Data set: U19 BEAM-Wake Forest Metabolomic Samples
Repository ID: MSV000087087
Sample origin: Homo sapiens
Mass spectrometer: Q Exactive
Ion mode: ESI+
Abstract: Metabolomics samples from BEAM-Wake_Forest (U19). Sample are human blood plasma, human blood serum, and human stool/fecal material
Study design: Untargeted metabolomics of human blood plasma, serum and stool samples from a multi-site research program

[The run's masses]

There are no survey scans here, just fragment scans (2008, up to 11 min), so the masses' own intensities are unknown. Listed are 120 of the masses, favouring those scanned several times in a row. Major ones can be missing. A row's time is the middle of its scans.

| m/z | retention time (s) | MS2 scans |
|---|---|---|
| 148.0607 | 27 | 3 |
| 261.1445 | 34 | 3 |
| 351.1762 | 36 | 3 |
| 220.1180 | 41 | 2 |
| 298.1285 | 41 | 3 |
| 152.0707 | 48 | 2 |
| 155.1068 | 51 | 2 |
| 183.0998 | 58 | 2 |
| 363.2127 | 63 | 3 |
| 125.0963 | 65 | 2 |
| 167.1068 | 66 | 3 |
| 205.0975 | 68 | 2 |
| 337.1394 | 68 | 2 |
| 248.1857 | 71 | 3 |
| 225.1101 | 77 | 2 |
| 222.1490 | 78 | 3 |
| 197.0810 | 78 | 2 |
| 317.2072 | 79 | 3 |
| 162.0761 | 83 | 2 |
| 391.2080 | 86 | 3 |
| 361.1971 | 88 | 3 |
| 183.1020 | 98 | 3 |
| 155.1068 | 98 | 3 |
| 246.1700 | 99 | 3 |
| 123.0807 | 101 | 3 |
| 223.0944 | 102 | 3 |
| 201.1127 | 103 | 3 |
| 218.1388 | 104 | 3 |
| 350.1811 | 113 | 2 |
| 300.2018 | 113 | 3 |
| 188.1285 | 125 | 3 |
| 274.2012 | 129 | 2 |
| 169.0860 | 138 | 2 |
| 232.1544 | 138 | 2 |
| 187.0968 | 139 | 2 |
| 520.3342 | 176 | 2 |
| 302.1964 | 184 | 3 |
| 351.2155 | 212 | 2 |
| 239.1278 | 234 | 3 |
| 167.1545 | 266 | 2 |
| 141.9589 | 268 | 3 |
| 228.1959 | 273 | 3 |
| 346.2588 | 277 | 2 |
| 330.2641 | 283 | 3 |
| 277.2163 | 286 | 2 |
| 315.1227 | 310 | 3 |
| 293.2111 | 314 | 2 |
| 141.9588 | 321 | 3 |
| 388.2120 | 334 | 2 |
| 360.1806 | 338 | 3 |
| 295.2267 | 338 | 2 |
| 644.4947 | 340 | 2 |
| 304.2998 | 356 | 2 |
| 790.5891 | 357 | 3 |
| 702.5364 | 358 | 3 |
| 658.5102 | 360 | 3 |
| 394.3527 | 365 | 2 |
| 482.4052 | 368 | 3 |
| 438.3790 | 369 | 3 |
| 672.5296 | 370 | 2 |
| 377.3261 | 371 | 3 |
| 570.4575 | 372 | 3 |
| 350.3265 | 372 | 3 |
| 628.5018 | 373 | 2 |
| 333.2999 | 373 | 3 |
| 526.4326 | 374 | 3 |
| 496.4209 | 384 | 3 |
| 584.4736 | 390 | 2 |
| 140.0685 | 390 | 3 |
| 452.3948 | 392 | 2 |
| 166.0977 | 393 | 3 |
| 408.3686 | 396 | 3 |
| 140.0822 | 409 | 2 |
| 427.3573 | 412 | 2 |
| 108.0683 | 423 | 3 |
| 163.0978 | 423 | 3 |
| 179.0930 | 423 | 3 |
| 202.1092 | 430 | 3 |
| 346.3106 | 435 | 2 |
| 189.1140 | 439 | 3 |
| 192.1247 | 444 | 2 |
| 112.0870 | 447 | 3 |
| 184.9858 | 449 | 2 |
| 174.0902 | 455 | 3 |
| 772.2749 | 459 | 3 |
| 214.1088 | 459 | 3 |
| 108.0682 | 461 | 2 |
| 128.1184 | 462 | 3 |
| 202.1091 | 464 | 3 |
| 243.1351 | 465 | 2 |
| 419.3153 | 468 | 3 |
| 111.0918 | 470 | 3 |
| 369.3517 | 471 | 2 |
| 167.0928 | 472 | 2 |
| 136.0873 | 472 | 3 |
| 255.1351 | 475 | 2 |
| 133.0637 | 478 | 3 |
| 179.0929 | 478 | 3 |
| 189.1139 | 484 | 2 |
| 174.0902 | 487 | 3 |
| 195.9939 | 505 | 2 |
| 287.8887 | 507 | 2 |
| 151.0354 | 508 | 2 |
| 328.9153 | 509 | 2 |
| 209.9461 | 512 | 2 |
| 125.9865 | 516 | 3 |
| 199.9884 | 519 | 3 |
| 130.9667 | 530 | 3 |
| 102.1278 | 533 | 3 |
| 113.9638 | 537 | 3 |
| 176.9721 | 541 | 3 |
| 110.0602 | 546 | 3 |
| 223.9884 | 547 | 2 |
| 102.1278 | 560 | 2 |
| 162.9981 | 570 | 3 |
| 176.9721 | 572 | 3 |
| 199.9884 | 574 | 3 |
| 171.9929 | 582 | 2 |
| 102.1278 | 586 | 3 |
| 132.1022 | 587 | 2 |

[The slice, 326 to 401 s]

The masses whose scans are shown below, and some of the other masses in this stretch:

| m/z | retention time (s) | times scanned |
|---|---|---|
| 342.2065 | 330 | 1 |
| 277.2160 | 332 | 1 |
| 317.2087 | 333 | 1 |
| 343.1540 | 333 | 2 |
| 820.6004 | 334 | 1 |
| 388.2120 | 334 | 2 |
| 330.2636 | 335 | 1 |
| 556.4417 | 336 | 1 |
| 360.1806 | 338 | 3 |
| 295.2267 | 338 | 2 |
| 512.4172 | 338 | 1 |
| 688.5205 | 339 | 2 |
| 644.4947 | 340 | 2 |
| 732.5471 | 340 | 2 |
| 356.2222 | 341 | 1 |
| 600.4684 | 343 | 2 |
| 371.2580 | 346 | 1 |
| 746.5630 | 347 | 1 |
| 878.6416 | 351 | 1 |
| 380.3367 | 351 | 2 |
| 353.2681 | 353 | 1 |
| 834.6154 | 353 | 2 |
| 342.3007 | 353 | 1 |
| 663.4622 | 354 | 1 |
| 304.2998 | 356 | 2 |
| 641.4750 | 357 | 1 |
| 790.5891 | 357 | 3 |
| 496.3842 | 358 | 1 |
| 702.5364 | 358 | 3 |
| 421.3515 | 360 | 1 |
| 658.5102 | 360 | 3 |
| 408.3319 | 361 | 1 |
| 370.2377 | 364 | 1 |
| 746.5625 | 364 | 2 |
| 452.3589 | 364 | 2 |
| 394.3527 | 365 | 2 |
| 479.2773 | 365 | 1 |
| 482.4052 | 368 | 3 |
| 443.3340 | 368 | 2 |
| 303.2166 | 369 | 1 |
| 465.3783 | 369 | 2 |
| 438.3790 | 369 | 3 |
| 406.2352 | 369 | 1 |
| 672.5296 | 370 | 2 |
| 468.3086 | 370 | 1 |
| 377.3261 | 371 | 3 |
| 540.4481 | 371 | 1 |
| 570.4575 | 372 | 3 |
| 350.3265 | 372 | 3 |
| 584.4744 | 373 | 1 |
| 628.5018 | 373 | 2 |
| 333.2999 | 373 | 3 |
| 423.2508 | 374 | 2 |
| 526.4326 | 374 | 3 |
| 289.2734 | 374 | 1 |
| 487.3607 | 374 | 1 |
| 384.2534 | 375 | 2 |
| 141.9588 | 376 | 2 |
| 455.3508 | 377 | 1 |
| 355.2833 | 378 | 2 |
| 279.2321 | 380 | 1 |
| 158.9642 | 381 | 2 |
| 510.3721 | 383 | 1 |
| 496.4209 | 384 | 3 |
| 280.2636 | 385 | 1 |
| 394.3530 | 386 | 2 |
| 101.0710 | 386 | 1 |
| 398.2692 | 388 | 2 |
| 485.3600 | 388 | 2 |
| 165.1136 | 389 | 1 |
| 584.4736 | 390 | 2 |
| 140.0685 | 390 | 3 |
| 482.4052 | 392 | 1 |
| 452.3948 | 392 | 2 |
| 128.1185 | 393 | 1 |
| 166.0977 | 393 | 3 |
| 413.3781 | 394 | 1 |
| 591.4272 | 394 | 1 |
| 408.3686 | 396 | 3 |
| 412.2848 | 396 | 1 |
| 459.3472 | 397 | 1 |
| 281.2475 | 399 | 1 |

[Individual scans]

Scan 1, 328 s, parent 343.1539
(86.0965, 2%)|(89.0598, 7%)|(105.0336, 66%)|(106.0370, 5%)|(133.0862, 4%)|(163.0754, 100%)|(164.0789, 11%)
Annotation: [M+H]+ of C20H22O5; best candidate, uncertain: Di(propylene glycol) dibenzoate, CC(COCC(C)OC(=O)c1ccccc1)OC(=O)c1ccccc1. (p = 0.61). Class: Benzene and substituted derivatives.
Peak assignments:
- 163.0754 C10H11O2+
- 105.0336 C7H5O+
Chance of each structure for C20H22O5 [M+H]+:
- Di(propylene glycol) dibenzoate, CC(COCC(C)OC(=O)c1ccccc1)OC(=O)c1ccccc1: 0.61
- 2-(2-benzoyloxypropoxy)propyl benzoate, CC(COC(=O)c1ccccc1)OCC(C)OC(=O)c1ccccc1: 0.11
- 3-(3-benzoyloxypropoxy)propyl benzoate, O=C(OCCCOCCCOC(=O)c1ccccc1)c1ccccc1: 0.10
- 2-(1-benzoyloxypropan-2-yloxy)propyl benzoate, CC(COC(=O)c1ccccc1)OC(C)COC(=O)c1ccccc1: 0.09
- something else: 0.09

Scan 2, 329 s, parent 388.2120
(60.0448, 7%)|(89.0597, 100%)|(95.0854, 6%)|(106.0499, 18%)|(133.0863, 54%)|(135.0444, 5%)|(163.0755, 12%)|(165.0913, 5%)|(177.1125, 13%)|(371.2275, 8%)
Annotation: Ion formula probably C22H30NO5+. (p = 0.81).
Peak assignments:
- 165.0913 C10H13O2+
- 163.0755 C10H11O2+
- 135.0444 C8H7O2+
- 106.0499 C3H8NO3+
- 95.0854 C7H11+
- 60.0448 C2H6NO+

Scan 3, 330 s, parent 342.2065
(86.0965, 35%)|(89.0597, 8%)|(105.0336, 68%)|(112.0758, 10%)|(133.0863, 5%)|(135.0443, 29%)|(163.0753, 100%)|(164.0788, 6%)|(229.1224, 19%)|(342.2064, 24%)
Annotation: Composition C21H28NO3+; not identified further. (p = 1.00). Class: Benzodioxoles.
Peak assignments:
- 342.2064 C21H28NO3+ (precursor)
- 229.1224 C15H17O2+
- 163.0753 C10H11O2+
- 135.0443 C8H7O2+
- 112.0758 C6H10NO+
- 105.0336 C7H5O+
- 86.0965 C5H12N+

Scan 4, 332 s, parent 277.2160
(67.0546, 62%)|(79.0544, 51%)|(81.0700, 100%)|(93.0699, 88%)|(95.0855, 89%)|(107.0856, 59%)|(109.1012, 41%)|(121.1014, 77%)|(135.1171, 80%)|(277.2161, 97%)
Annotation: Composition C18H29O2+; not identified further. (p = 1.00).
Peak assignments:
- 277.2161 C18H29O2+ (precursor)
- 135.1171 C10H15+
- 121.1014 C9H13+
- 109.1012 C8H13+
- 107.0856 C8H11+
- 95.0855 C7H11+
- 93.0699 C7H9+
- 81.0700 C6H9+
- 79.0544 C6H7+
- 67.0546 C5H7+

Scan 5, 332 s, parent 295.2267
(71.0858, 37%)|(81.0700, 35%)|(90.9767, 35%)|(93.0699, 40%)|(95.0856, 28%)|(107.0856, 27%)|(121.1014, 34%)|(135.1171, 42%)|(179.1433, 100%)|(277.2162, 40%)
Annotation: C18H30O3, seen as [M+H]+: FA 18:3;O. The places of the oxygens and of any double bond are not determined.
Peak assignments:
- 277.2162 C18H29O2+
- 179.1433 C12H19O+
- 135.1171 C10H15+
- 121.1014 C9H13+
- 107.0856 C8H11+
- 95.0856 C7H11+
- 93.0699 C7H9+
- 81.0700 C6H9+
- 71.0858 C5H11+

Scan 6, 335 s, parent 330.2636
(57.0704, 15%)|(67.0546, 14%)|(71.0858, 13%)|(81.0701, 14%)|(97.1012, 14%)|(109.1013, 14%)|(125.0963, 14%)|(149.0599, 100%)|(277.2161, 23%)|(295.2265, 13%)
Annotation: Composition C18H36NO4+; not identified further. (p = 0.99).
Peak assignments:
- 295.2265 C18H31O3+
- 277.2161 C18H29O2+
- 149.0599 C9H9O2+
- 125.0963 C8H13O+
- 109.1013 C8H13+
- 97.1012 C7H13+
- 81.0701 C6H9+
- 71.0858 C5H11+
- 67.0546 C5H7+
- 57.0704 C4H9+

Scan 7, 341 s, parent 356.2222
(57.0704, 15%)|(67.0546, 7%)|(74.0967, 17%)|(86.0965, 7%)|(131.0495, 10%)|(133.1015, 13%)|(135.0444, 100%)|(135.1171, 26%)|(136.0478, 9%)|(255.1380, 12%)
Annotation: Composition C22H30NO3+; not identified further. (p = 1.00). Class: Benzodioxoles.
Peak assignments:
- 255.1380 C17H19O2+
- 135.1171 C10H15+
- 135.0444 C8H7O2+
- 133.1015 C10H13+
- 131.0495 C9H7O+
- 86.0965 C5H12N+
- 74.0967 C4H12N+
- 67.0546 C5H7+
- 57.0704 C4H9+

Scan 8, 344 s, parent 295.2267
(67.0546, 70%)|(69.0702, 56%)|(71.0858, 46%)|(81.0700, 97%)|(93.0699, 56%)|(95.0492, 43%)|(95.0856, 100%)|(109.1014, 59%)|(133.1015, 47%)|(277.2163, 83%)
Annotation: Composition C18H31O3+; not identified further. (p = 1.00).
Peak assignments:
- 277.2163 C18H29O2+
- 133.1015 C10H13+
- 109.1014 C8H13+
- 95.0856 C7H11+
- 95.0492 C6H7O+
- 93.0699 C7H9+
- 81.0700 C6H9+
- 71.0858 C5H11+
- 69.0702 C5H9+
- 67.0546 C5H7+

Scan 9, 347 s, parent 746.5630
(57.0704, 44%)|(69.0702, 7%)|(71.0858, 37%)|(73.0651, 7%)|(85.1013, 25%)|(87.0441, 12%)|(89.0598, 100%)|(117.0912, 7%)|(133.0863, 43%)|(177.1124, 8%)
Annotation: C37H80NO13+; most likely C37H76O13 as [M+NH4]+. No structure assigned. (p = 0.98).
Peak assignments:
- 177.1124 C8H17O4+
- 133.0863 C6H13O3+
- 117.0912 C6H13O2+
- 89.0598 C4H9O2+
- 87.0441 C4H7O2+
- 85.1013 C6H13+
- 73.0651 C4H9O+
- 71.0858 C5H11+
- 69.0702 C5H9+
- 57.0704 C4H9+

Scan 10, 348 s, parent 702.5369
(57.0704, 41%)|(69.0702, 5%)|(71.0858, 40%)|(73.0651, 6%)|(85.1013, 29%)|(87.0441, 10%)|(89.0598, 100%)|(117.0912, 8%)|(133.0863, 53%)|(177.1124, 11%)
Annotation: C35H76NO12+; most likely C35H72O12 as [M+NH4]+. No structure assigned. (p = 0.96).
Peak assignments:
- 177.1124 C8H17O4+
- 133.0863 C6H13O3+
- 117.0912 C6H13O2+
- 89.0598 C4H9O2+
- 87.0441 C4H7O2+
- 85.1013 C6H13+
- 73.0651 C4H9O+
- 71.0858 C5H11+
- 69.0702 C5H9+
- 57.0704 C4H9+

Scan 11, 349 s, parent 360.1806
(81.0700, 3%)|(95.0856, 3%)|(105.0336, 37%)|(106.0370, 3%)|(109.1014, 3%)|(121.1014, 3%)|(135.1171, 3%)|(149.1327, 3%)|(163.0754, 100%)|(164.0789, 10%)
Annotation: This mass peaks at the same time as that of scan 1, and together they fit one molecule, C20H22O5, as [M+H]+ there and [M+NH4]+ here. That would make the ion C20H26NO5+.
Peak assignments:
- 163.0754 C10H11O2+
- 105.0336 C7H5O+

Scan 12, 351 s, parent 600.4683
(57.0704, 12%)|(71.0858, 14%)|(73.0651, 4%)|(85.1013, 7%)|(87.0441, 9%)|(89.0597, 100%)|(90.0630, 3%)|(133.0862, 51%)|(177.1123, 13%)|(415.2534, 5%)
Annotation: Polidocanol, C30H62O10, [M+NH4]+, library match (level 2). SMILES CCCCCCCCCCCCOCCOCCOCCOCCOCCOCCOCCOCCOCCO Chain, branch and double-bond positions are not determined.
Peak assignments:
- 177.1123 C8H17O4+
- 133.0862 C6H13O3+
- 89.0597 C4H9O2+
- 87.0441 C4H7O2+
- 85.1013 C6H13+
- 73.0651 C4H9O+
- 71.0858 C5H11+
- 57.0704 C4H9+

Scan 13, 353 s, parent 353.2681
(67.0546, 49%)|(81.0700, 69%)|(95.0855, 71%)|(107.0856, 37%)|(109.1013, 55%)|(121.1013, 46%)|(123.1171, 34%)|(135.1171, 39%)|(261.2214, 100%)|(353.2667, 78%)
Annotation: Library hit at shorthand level: MG 18:3 | C21H36O4 | [M+H]+. (monoacylglycerol).
Peak assignments:
- 353.2667 C21H37O4+ (precursor)
- 261.2214 C18H29O+
- 135.1171 C10H15+
- 123.1171 C9H15+
- 121.1013 C9H13+
- 109.1013 C8H13+
- 107.0856 C8H11+
- 95.0855 C7H11+
- 81.0700 C6H9+
- 67.0546 C5H7+

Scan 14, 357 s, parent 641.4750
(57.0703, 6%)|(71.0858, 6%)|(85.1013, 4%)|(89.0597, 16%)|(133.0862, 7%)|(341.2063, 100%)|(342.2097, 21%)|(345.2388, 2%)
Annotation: Low-mass fragments fit 133.0862 C6H13O3+, 89.0597 C4H9O2+, 71.0858 C5H11+, 57.0703 C4H9+. Often a marker: 89.0597 (polyethylene glycol unit); isomers are possible. Tentative formulas, best first: C35H65N2O8+, score 0.19.

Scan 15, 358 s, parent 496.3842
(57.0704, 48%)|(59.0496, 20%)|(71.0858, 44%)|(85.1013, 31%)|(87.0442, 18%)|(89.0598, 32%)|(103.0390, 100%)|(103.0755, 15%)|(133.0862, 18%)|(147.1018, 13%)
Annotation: [M+NH4]+ of C25H50O8; a weak lead is CCCCCCCCCCCCCOCCOCCOCCOCCOCCOCC(=O)O or something close to it. (p = 0.59). Class: Carboxylic acids and derivatives.
Peak assignments:
- 147.1018 C7H15O3+
- 133.0862 C6H13O3+
- 103.0755 C5H11O2+
- 103.0390 C4H7O3+
- 89.0598 C4H9O2+
- 87.0442 C4H7O2+
- 85.1013 C6H13+
- 71.0858 C5H11+
- 59.0496 C3H7O+
- 57.0704 C4H9+

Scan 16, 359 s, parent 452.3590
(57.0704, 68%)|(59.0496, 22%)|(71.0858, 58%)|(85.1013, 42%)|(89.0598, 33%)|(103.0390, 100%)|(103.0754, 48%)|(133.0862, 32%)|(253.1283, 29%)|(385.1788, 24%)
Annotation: C23H50NO7+; most likely C23H46O7 as [M+NH4]+. No structure assigned. (p = 0.98). Class: Carboxylic acids and derivatives.
Peak assignments:
- 253.1283 C10H21O7+
- 133.0862 C6H13O3+
- 103.0754 C5H11O2+
- 103.0390 C4H7O3+
- 89.0598 C4H9O2+
- 85.1013 C6H13+
- 71.0858 C5H11+
- 59.0496 C3H7O+
- 57.0704 C4H9+

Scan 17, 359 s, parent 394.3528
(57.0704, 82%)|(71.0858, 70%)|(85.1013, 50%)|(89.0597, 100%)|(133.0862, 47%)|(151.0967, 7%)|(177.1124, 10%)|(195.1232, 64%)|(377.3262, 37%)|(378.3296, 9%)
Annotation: C21H48NO5+; most likely C21H44O5 as [M+NH4]+. No structure assigned. (p = 0.99). Class: Organooxygen compounds.
Peak assignments:
- 377.3262 C21H45O5+
- 195.1232 C8H19O5+
- 151.0967 C6H15O4+
- 85.1013 C6H13+
- 71.0858 C5H11+
- 57.0704 C4H9+

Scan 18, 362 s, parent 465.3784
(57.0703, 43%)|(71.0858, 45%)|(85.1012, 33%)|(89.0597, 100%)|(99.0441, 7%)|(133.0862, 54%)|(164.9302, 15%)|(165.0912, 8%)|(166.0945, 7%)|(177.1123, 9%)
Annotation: C25H53O7+; most likely C25H52O7 as [M+H]+. No structure assigned. (p = 0.95). Class: Organooxygen compounds.
Peak assignments:
- 165.0912 C10H13O2+
- 99.0441 C5H7O2+
- 85.1012 C6H13+
- 71.0858 C5H11+
- 57.0703 C4H9+

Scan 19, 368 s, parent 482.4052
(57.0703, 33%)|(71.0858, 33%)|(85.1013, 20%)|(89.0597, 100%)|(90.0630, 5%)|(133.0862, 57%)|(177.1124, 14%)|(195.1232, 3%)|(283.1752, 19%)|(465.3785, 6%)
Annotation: Comes out with scan 18, and together they fit one molecule, C25H52O7, as [M+H]+ there and [M+NH4]+ here. So this ion is probably C25H56NO7+.
Peak assignments:
- 465.3785 C25H53O7+
- 283.1752 C12H27O7+
- 85.1013 C6H13+
- 71.0858 C5H11+
- 57.0703 C4H9+

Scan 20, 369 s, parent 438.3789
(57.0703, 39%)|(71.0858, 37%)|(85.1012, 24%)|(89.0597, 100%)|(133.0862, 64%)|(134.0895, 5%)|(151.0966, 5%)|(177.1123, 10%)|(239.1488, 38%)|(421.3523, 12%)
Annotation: C23H52NO6+; most likely C23H48O6 as [M+NH4]+. No structure assigned. (p = 0.99). Class: Organooxygen compounds.
Peak assignments:
- 421.3523 C23H49O6+
- 239.1488 C10H23O6+
- 151.0966 C6H15O4+
- 85.1012 C6H13+
- 71.0858 C5H11+
- 57.0703 C4H9+

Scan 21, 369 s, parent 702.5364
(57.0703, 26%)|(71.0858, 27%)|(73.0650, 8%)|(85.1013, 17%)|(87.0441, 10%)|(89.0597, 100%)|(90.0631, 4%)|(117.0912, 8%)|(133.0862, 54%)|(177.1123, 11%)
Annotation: C35H76NO12+; most likely C35H72O12 as [M+NH4]+. No structure assigned. (p = 0.96). Class: Organooxygen compounds.
Peak assignments:
- 177.1123 C8H17O4+
- 133.0862 C6H13O3+
- 117.0912 C6H13O2+
- 89.0597 C4H9O2+
- 87.0441 C4H7O2+
- 85.1013 C6H13+
- 73.0650 C4H9O+
- 71.0858 C5H11+
- 57.0703 C4H9+

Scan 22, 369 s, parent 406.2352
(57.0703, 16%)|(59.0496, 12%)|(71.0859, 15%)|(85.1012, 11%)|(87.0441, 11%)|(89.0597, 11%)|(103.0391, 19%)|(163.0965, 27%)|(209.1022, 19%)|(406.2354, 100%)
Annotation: [M+Na]+ of C24H33NO3; a weak lead is guineensine, CC(C)CNC(=O)C=CC=CCCCCCCC=Cc1ccc2c(c1)OCO2 or something close to it. (p = 0.64). Class: Benzodioxoles. This ion alone may not settle the call.
Peak assignments:
- 406.2354 C24H33NNaO3+ (precursor)
- 103.0391 C4H7O3+
- 87.0441 C4H7O2+
- 85.1012 C6H13+
- 71.0859 C5H11+
- 59.0496 C3H7O+
- 57.0703 C4H9+

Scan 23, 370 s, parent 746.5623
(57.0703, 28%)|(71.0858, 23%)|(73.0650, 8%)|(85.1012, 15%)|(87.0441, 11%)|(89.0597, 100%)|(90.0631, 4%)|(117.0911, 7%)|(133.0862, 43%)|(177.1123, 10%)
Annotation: C37H80NO13+; most likely C37H76O13 as [M+NH4]+. No structure assigned. (p = 0.98). Class: Organooxygen compounds.
Peak assignments:
- 177.1123 C8H17O4+
- 133.0862 C6H13O3+
- 117.0911 C6H13O2+
- 89.0597 C4H9O2+
- 87.0441 C4H7O2+
- 85.1012 C6H13+
- 73.0650 C4H9O+
- 71.0858 C5H11+
- 57.0703 C4H9+

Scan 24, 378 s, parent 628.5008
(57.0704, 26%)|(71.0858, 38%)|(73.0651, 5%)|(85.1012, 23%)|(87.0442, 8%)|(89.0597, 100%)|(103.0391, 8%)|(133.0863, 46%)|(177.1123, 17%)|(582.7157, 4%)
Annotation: C32H70NO10+; most likely C32H66O10 as [M+NH4]+. No structure assigned. (p = 0.96). Class: Organooxygen compounds.
Peak assignments:
- 177.1123 C8H17O4+
- 133.0863 C6H13O3+
- 103.0391 C4H7O3+
- 89.0597 C4H9O2+
- 87.0442 C4H7O2+
- 85.1012 C6H13+
- 73.0651 C4H9O+
- 71.0858 C5H11+
- 57.0704 C4H9+
Chance of each structure for C32H66O10 [M+NH4]+:
- CCCCCCCCCCCCCCOCCOCCOCCOCCOCCOCCOCCOCCOCCO: 0.50
- something else: 0.50

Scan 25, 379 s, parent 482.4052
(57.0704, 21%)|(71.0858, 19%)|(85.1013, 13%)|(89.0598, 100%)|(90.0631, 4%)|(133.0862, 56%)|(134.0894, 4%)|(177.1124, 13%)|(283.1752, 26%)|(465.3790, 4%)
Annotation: This mass peaks at the same time as that of scan 18, and together they fit one molecule, C25H52O7, as [M+H]+ there and [M+NH4]+ here. So this ion is probably C25H56NO7+.
Peak assignments:
- 283.1752 C12H27O7+
- 85.1013 C6H13+
- 71.0858 C5H11+
- 57.0704 C4H9+

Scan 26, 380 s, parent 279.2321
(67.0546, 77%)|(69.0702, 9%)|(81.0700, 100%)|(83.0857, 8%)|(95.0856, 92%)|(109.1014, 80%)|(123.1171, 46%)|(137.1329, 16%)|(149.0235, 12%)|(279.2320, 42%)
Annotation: Composition C18H31O2+; not identified further. (p = 1.00). Class: Fatty Acyls. Possibly formed in the source.
Peak assignments:
- 279.2320 C18H31O2+ (precursor)
- 137.1329 C10H17+
- 123.1171 C9H15+
- 109.1014 C8H13+
- 95.0856 C7H11+
- 83.0857 C6H11+
- 81.0700 C6H9+
- 69.0702 C5H9+
- 67.0546 C5H7+

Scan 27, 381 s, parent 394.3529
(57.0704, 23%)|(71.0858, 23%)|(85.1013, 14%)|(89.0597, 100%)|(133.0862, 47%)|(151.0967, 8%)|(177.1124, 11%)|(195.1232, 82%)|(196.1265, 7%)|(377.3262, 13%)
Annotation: C21H48NO5+; most likely C21H44O5 as [M+NH4]+. No structure assigned. (p = 0.99).
Peak assignments:
- 377.3262 C21H45O5+
- 195.1232 C8H19O5+
- 151.0967 C6H15O4+
- 85.1013 C6H13+
- 71.0858 C5H11+
- 57.0704 C4H9+

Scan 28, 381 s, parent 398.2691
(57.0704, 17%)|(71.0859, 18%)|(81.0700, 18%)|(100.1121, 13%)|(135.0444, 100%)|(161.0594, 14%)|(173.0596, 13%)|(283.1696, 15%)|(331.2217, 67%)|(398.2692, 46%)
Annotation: C25H36NO3+; most likely C25H35NO3 as [M+H]+. No structure assigned. (p = 0.91). Class: Benzodioxoles.
Peak assignments:
- 398.2692 C25H36NO3+ (precursor)
- 283.1696 C19H23O2+
- 173.0596 C11H9O2+
- 161.0594 C10H9O2+
- 135.0444 C8H7O2+
- 100.1121 C6H14N+
- 81.0700 C6H9+
- 71.0859 C5H11+
- 57.0704 C4H9+
Chance of each structure for C25H35NO3 [M+H]+:
- CC(C)CCNC(=O)C=CC=CCCCCCCC=Cc1ccc2c(c1)OCO2: 0.21
- CCC(C)CNC(=O)C=CC=CCCCCCCC=Cc1ccc2c(c1)OCO2 (in silico): 0.03
- something else: 0.76

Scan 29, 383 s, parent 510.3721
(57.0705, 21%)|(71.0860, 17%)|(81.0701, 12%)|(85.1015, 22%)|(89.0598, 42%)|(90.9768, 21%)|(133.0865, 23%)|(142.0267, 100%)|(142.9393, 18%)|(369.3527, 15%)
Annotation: [M+H]+ of C29H52NO4P; a weak lead is CC(C)CCCC(C)C1CCC2C3CC=C4CC(OP(=O)(O)OCCN)CCC4(C)C3CCC12C or something close to it. (p = 0.54).
Peak assignments:
- 369.3527 C27H45+
- 142.0267 C2H9NO4P+
- 85.1015 C6H13+
- 81.0701 C6H9+
- 71.0860 C5H11+
- 57.0705 C4H9+
Chance of each structure for C29H52NO4P [M+H]+:
- CC(C)CCCC(C)C1CCC2C3CC=C4CC(OP(=O)(O)OCCN)CCC4(C)C3CCC12C: 0.19
- something else: 0.81

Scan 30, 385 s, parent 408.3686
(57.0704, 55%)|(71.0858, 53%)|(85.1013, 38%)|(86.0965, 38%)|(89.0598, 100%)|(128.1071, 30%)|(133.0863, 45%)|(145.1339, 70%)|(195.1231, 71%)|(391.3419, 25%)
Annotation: Composition C22H50NO5+; not identified further. (p = 0.94).
Peak assignments:
- 391.3419 C22H47O5+
- 195.1231 C8H19O5+
- 85.1013 C6H13+
- 71.0858 C5H11+
- 57.0704 C4H9+

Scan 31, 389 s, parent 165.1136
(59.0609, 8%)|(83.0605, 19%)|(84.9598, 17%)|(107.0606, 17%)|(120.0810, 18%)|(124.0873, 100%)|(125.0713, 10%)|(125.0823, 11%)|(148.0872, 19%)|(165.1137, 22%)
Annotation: Composition C8H13N4+; not identified further. (p = 1.00).
Peak assignments:
- 165.1137 C8H13N4+ (precursor)
- 148.0872 C8H10N3+
- 125.0823 C5H9N4+
- 124.0873 C6H10N3+
- 107.0606 C6H7N2+
- 83.0605 C4H7N2+
- 59.0609 C2H7N2+

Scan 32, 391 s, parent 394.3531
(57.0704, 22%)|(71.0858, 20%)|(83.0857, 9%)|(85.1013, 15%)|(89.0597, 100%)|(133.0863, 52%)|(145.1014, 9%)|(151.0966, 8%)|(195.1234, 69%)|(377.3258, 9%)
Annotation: C21H48NO5+; most likely C21H44O5 as [M+NH4]+. No structure assigned. (p = 0.97). Class: Organooxygen compounds.
Peak assignments:
- 377.3258 C21H45O5+
- 195.1234 C8H19O5+
- 151.0966 C6H15O4+
- 145.1014 C11H13+
- 85.1013 C6H13+
- 83.0857 C6H11+
- 71.0858 C5H11+
- 57.0704 C4H9+

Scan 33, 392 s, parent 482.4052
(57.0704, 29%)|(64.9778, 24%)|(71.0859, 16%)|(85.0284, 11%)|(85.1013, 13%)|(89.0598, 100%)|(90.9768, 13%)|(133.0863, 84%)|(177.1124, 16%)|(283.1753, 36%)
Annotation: C25H56NO7+; most likely C25H52O7 as [M+NH4]+. No structure assigned. (p = 0.94).
Peak assignments:
- 283.1753 C12H27O7+
- 85.1013 C6H13+
- 85.0284 C4H5O2+
- 71.0859 C5H11+
- 57.0704 C4H9+

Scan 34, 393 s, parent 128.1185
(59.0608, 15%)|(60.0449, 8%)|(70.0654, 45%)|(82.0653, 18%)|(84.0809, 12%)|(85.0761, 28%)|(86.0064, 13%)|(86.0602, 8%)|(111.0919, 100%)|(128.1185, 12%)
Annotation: C6H14N3+; most likely C6H13N3 as [M+H]+. No structure assigned. (p = 0.79).
Peak assignments:
- 128.1185 C6H14N3+ (precursor)
- 111.0919 C6H11N2+
- 85.0761 C4H9N2+
- 84.0809 C5H10N+
- 82.0653 C5H8N+
- 70.0654 C4H8N+
- 59.0608 C2H7N2+

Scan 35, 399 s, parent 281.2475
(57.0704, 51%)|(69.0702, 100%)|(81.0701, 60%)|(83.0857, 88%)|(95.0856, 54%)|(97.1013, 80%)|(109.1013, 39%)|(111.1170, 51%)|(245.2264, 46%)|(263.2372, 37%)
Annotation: Composition C18H33O2+; not identified further. (p = 1.00). Class: Fatty Acyls.
Peak assignments:
- 263.2372 C18H31O+
- 245.2264 C18H29+
- 111.1170 C8H15+
- 109.1013 C8H13+
- 97.1013 C7H13+
- 95.0856 C7H11+
- 83.0857 C6H11+
- 81.0701 C6H9+
- 69.0702 C5H9+
- 57.0704 C4H9+

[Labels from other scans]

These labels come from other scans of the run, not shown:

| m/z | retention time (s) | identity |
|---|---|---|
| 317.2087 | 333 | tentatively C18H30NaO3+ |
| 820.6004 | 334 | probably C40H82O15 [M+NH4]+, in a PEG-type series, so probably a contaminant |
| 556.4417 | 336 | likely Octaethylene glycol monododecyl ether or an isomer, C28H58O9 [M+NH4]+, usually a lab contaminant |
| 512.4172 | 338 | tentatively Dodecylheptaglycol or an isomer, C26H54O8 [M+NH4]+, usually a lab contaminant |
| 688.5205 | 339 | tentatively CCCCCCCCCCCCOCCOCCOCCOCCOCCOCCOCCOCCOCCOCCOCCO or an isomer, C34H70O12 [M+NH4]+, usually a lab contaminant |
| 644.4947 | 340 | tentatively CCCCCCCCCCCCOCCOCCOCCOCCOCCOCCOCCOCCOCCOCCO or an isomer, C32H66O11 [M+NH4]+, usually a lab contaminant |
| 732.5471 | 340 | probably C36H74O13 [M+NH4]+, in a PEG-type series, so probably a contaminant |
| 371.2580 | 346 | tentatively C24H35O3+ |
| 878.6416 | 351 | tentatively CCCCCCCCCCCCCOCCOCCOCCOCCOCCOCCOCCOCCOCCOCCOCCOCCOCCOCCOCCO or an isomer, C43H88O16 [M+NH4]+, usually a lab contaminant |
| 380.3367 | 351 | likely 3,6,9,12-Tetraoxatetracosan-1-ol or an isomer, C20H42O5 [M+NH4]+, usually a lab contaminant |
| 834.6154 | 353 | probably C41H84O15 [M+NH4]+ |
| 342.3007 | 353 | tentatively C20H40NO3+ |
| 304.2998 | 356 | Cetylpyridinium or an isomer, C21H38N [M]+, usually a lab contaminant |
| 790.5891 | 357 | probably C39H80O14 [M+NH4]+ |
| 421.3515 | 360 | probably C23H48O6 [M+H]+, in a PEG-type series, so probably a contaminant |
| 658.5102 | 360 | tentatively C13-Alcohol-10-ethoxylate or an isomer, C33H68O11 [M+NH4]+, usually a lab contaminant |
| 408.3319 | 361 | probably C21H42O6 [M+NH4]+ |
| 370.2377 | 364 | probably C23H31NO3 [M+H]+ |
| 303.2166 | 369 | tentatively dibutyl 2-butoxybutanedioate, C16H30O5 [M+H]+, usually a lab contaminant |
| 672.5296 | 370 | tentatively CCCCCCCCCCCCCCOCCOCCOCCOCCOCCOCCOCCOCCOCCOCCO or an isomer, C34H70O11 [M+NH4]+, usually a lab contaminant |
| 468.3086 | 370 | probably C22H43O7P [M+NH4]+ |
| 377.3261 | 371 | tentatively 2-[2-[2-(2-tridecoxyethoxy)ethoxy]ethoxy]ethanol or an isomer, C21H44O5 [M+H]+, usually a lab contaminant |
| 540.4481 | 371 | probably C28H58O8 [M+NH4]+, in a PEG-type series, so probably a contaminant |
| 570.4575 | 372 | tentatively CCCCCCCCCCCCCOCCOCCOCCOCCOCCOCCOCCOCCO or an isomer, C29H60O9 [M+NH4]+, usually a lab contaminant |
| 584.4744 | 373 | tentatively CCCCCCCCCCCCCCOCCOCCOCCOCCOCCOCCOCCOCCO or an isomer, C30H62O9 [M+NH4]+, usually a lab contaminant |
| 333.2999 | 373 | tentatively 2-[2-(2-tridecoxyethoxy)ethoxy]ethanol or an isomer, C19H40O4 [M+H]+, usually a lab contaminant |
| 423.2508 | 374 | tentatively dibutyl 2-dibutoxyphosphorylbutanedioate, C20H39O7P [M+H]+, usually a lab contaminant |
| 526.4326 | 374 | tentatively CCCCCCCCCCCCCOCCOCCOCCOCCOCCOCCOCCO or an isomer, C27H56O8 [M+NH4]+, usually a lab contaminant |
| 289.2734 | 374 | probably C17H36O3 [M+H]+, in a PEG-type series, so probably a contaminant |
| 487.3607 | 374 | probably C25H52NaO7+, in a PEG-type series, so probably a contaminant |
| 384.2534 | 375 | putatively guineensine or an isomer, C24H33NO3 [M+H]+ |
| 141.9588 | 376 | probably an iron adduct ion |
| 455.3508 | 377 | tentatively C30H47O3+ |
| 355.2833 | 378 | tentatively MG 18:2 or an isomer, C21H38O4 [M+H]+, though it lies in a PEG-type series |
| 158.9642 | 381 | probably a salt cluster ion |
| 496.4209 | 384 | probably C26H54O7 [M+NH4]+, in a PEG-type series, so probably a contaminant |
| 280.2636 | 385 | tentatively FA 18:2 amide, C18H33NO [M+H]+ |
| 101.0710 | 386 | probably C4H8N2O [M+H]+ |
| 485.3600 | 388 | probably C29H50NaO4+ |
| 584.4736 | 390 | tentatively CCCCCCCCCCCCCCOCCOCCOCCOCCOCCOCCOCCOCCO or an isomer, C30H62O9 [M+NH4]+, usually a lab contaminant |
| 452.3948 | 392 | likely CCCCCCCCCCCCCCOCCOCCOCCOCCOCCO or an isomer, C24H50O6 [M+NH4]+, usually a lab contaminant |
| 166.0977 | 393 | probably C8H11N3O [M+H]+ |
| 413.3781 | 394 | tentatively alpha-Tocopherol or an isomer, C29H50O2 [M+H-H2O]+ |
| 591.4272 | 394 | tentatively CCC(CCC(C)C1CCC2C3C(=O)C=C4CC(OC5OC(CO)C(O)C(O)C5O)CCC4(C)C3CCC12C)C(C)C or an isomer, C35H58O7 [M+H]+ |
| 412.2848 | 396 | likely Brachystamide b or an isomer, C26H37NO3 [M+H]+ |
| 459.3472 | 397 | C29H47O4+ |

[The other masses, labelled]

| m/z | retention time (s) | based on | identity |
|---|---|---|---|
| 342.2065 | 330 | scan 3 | C21H28NO3+ |
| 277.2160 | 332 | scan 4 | C18H29O2+ |
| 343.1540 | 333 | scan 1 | tentatively Di(propylene glycol) dibenzoate, C20H22O5 [M+H]+, usually a lab contaminant |
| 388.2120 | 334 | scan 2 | tentatively C22H30NO5+ |
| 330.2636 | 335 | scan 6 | C18H36NO4+ |
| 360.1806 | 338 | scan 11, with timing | probably [M+NH4]+ of the molecule that gives 343.1540 (tentatively Di(propylene glycol) dibenzoate), usually a lab contaminant |
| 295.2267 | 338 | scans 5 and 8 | putatively FA 18:3;O, C18H30O3 [M+H]+ |
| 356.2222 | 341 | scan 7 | C22H30NO3+ |
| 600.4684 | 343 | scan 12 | putatively Polidocanol or an isomer, C30H62O10 [M+NH4]+, usually a lab contaminant |
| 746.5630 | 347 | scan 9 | probably C37H76O13 [M+NH4]+ |
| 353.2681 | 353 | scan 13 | putatively MG 18:3, C21H36O4 [M+H]+ |
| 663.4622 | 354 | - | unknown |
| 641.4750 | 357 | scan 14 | unknown |
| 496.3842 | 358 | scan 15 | tentatively CCCCCCCCCCCCCOCCOCCOCCOCCOCCOCC(=O)O or an isomer, C25H50O8 [M+NH4]+, usually a lab contaminant |
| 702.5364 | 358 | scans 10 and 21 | probably C35H72O12 [M+NH4]+ |
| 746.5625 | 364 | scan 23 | probably C37H76O13 [M+NH4]+ |
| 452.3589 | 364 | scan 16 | probably C23H46O7 [M+NH4]+ |
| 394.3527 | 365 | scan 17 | probably C21H44O5 [M+NH4]+, in a PEG-type series, so probably a contaminant |
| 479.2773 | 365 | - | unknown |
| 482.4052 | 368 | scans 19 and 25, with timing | probably [M+NH4]+ of the molecule that gives 465.3783 (C25H52O7), in a PEG-type series, so probably a contaminant |
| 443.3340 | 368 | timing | probably [M+Na]+ of the molecule that gives 438.3790 (C23H48O6), in a PEG-type series, so probably a contaminant |
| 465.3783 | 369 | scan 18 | probably C25H52O7 [M+H]+, in a PEG-type series, so probably a contaminant |
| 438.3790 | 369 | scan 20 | probably C23H48O6 [M+NH4]+, in a PEG-type series, so probably a contaminant |
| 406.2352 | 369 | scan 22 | tentatively guineensine or an isomer, C24H33NO3 [M+Na]+ |
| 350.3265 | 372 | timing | probably [M+NH4]+ of the molecule that gives 333.2999 (tentatively 2-[2-(2-tridecoxyethoxy)ethoxy]ethanol or an isomer), usually a lab contaminant |
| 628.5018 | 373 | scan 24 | probably C32H66O10 [M+NH4]+, in a PEG-type series, so probably a contaminant |
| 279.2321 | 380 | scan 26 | C18H31O2+ |
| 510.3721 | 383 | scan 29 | tentatively CC(C)CCCC(C)C1CCC2C3CC=C4CC(OP(=O)(O)OCCN)CCC4(C)C3CCC12C or an isomer, C29H52NO4P [M+H]+ |
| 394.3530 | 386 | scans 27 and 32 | probably C21H44O5 [M+NH4]+, in a PEG-type series, so probably a contaminant |
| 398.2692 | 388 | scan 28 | probably C25H35NO3 [M+H]+ |
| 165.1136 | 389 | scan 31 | C8H13N4+ |
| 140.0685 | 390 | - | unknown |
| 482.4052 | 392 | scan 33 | probably C25H52O7 [M+NH4]+, in a PEG-type series, so probably a contaminant |
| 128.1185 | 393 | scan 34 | probably C6H13N3 [M+H]+ |
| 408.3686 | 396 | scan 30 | C22H50NO5+, in a PEG-type series, so probably a contaminant |
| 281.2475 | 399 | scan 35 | C18H33O2+ |

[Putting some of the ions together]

- At 333 s, 2 masses probably come from one molecule, tentatively Di(propylene glycol) dibenzoate (C20H22O5), usually a lab contaminant: 343.1540 [M+H]+ and 360.1806 [M+NH4]+.
- At 369 s, 2 masses probably come from one molecule, C25H52O7, in a PEG-type series, so probably a contaminant: 465.3783 [M+H]+ and 482.4052 [M+NH4]+.
- At 369 s, 2 masses probably come from one molecule, C23H48O6, in a PEG-type series, so probably a contaminant: 438.3790 [M+NH4]+ and 443.3340 [M+Na]+.
- At 373 s, 2 masses probably come from one molecule, tentatively 2-[2-(2-tridecoxyethoxy)ethoxy]ethanol or an isomer (C19H40O4), usually a lab contaminant: 333.2999 [M+H]+ and 350.3265 [M+NH4]+.